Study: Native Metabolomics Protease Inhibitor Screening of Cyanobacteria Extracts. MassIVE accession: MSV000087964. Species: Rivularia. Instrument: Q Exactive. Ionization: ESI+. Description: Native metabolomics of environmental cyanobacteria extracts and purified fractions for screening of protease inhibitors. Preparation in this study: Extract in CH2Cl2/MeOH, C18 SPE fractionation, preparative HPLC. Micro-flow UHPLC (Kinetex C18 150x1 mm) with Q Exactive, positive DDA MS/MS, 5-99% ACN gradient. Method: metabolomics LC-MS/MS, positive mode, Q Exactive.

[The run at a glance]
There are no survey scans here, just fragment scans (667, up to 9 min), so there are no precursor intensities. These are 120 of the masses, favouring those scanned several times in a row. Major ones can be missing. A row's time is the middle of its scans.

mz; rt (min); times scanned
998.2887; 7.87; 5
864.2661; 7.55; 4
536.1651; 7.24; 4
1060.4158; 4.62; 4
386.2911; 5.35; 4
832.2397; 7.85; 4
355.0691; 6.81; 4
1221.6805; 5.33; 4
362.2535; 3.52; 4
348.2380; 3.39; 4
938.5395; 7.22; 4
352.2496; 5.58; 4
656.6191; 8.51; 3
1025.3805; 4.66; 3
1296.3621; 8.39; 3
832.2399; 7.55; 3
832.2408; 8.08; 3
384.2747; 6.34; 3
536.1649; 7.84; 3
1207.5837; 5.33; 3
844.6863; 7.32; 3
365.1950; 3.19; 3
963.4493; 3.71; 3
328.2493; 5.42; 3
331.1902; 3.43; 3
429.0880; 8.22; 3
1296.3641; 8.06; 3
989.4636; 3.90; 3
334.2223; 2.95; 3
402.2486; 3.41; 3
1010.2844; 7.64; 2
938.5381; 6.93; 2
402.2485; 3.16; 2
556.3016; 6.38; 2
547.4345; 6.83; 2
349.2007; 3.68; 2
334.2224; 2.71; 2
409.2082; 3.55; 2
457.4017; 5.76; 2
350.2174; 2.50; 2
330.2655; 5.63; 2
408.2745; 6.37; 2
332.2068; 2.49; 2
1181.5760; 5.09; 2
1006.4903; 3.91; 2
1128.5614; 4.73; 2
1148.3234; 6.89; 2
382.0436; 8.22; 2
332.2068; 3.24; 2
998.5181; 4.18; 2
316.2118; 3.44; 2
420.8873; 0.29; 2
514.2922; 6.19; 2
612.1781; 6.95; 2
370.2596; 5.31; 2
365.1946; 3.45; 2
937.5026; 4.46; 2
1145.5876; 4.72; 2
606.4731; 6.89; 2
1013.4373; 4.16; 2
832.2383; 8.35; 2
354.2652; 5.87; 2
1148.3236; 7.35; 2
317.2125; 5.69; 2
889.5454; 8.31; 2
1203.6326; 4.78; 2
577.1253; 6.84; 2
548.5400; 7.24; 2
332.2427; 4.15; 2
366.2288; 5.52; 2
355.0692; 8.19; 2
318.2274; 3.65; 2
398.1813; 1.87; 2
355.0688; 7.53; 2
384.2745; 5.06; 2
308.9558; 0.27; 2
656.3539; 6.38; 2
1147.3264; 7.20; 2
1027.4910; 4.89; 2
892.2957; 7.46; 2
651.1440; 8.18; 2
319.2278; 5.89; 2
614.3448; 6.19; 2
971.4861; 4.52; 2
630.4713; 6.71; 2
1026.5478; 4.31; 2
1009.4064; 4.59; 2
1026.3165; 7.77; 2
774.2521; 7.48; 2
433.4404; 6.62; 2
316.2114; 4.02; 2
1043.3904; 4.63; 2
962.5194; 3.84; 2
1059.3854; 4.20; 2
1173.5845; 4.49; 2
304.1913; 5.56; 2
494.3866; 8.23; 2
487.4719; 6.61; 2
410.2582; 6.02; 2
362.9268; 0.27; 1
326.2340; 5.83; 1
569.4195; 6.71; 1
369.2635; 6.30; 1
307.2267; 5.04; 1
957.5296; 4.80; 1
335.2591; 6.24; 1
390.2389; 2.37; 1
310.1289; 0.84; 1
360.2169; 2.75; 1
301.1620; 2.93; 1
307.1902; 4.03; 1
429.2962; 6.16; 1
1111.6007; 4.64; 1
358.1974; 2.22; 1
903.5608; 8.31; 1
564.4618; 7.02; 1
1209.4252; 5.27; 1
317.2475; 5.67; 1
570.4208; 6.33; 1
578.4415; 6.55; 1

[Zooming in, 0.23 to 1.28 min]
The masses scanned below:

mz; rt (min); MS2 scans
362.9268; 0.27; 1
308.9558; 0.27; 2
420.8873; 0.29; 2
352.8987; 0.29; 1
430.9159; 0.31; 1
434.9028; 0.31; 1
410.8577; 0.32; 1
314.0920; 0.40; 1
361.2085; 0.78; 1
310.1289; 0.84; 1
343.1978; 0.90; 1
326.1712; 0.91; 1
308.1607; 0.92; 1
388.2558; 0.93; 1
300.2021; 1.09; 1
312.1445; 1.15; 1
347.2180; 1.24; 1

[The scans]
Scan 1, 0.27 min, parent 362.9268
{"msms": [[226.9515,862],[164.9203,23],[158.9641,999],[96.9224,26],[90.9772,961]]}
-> Reads as salt cluster ion. Estimated probability 0.80.

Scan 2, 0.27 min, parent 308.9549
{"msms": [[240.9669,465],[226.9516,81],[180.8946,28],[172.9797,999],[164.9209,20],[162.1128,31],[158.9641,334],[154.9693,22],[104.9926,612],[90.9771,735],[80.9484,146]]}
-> Reads as inorganic or metal-containing ion. Estimated probability 0.80.

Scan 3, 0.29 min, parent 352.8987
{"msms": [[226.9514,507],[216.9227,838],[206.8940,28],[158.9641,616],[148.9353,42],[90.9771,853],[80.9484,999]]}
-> Reads as inorganic or metal-containing ion. Estimated probability 0.80.

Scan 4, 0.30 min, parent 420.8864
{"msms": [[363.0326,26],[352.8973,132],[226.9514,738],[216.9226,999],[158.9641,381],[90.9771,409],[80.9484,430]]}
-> Reads as inorganic or metal-containing ion. Estimated probability 0.80.

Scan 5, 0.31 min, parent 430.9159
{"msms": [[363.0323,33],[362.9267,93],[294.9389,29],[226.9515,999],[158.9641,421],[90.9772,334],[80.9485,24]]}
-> Reads as salt cluster ion. Estimated probability 0.80.

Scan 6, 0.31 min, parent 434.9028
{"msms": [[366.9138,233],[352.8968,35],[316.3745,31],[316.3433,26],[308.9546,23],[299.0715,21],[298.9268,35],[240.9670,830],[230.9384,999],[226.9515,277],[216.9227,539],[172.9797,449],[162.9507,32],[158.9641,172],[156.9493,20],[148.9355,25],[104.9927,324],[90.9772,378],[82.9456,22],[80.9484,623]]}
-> Reads as inorganic or metal-containing ion. Estimated probability 0.65.

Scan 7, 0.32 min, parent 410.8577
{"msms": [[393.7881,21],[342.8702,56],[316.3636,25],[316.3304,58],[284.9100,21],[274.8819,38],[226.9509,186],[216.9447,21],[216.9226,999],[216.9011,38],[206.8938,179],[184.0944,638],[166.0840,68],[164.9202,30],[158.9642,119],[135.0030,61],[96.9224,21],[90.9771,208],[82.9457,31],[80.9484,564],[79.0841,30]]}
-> Reads as inorganic or metal-containing ion. Estimated probability 0.80.

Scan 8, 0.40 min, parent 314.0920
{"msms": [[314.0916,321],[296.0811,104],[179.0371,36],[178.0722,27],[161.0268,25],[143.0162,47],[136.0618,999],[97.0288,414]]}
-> Characteristic ions: 136.0618 protonated adenine. Neutral formula C11H15N5O4S ([M+H]+); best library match 5'-Deoxy-5'-(methylsulfinyl)adenosine, SMILES CS(=O)CC1OC(n2cnc3c(N)ncnc32)C(O)C1O.

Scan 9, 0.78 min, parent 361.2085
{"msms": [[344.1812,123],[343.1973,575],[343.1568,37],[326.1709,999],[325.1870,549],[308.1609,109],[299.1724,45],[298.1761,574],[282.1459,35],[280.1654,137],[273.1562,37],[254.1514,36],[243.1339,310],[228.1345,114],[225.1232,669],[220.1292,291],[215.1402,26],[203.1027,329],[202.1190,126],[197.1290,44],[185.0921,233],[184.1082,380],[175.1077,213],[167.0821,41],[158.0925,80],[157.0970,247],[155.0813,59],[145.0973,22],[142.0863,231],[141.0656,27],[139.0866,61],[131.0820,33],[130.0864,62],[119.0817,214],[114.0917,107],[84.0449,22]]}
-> Peaks explained: 343.1973 C15H27N4O5+, 326.1709 C15H24N3O5+, 225.1232 C11H17N2O3+. Likely formula C15H28N4O6 ([M+H]+, ion C15H29N4O6+). Estimated probability 0.99.

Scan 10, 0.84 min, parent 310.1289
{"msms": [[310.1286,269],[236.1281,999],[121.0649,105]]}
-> Mass differences fit C2H2O3 to 236.1281. Peaks explained: 236.1281 C13H18NO3+, 121.0649 C8H9O+. Best ion formula, uncertain: C15H20NO6+. Estimated probability 0.89.

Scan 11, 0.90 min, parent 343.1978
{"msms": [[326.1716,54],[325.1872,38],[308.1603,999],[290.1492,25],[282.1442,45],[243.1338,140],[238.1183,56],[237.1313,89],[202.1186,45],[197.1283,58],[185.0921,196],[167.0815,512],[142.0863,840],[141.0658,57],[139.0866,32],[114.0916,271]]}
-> The ion is C15H27N4O5+. Estimated probability 0.98. Class: Carboxylic acids and derivatives.
Possible structures for C15H26N4O5 [M+H]+ (probability): CC=C(NC(=O)C(NC(=O)C(NC(C)=O)C(C)C)C(C)O)C(N)=O (in silico): 0.11; not listed: 0.89

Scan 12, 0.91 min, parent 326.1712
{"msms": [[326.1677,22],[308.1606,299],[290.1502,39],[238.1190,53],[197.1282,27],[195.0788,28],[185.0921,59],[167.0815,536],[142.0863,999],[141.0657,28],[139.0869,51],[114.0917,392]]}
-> The ion is C15H24N3O5+. Estimated probability 0.98.

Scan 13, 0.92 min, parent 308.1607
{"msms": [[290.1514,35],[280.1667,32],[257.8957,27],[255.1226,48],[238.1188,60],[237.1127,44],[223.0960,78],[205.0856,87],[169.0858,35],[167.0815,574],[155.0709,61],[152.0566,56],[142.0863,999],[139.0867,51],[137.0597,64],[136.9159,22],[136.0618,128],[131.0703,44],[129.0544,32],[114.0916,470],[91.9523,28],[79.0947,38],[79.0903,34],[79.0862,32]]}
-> Fragments: 223.0960 C12H15O4+, 205.0856 C12H13O3+, 167.0815 C8H11N2O2+, 142.0863 C7H12NO2+, 137.0597 C8H9O2+, 114.0916 C6H12NO+. Best ion formula, uncertain: C15H22N3O4+. Estimated probability 0.67.

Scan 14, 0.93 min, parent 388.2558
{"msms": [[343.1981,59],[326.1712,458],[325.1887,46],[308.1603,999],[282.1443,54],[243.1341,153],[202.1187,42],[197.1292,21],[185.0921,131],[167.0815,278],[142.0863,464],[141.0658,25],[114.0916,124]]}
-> By mass alone: 167.0815 C8H11N2O2+, 142.0863 C7H12NO2+, 114.0916 C6H12NO+.

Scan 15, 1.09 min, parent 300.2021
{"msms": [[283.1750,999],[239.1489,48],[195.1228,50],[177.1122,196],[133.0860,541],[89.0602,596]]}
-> Hexaethylene glycol, OCCOCCOCCOCCOCCOCCO; C12H26O7, [M+NH4]+. No standard was run. Estimated probability 0.94. Class: Organooxygen compounds.
Possible structures for C12H26O7 [M+NH4]+ (probability): Hexaethylene glycol, OCCOCCOCCOCCOCCOCCO: 0.94; not listed: 0.06

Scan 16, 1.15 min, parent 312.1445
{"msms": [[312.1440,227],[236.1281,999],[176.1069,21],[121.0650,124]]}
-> Likely formula C15H21NO6 ([M+H]+, ion C15H22NO6+). Estimated probability 0.90.
Possible structures for C15H21NO6 [M+H]+ (probability): COC(=O)OCCN(CCOC(=O)OC)c1cccc(C)c1: 0.16; COC(=O)OCCCN(CCOC(=O)OC)c1ccccc1 (in silico): 0.10; COC(=O)OCCN(CCCOC(=O)O)c1cccc(C)c1 (in silico): 0.03; not listed: 0.71

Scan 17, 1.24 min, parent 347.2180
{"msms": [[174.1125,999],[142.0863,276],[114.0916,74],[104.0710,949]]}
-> The ion is C16H31N2O6+. Estimated probability 0.96.

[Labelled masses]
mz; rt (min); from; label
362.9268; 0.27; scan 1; probably a salt cluster ion
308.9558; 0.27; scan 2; probably an inorganic or metal-containing ion
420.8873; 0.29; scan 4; probably an inorganic or metal-containing ion
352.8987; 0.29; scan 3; probably an inorganic or metal-containing ion
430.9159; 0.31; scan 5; probably a salt cluster ion
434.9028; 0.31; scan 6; probably an inorganic or metal-containing ion
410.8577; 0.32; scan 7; probably an inorganic or metal-containing ion
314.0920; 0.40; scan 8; putatively 5'-Deoxy-5'-(methylsulfinyl)adenosine, C11H15N5O4S [M+H]+
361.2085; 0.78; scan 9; probably C15H28N4O6 [M+H]+
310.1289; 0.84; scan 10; tentatively C15H20NO6+
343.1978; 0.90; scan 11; C15H27N4O5+
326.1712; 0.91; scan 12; C15H24N3O5+
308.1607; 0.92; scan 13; tentatively C15H22N3O4+
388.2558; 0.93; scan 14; unknown
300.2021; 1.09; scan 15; Hexaethylene glycol, C12H26O7 [M+NH4]+, usually a lab contaminant
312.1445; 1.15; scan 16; probably C15H21NO6 [M+H]+
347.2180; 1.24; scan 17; C16H31N2O6+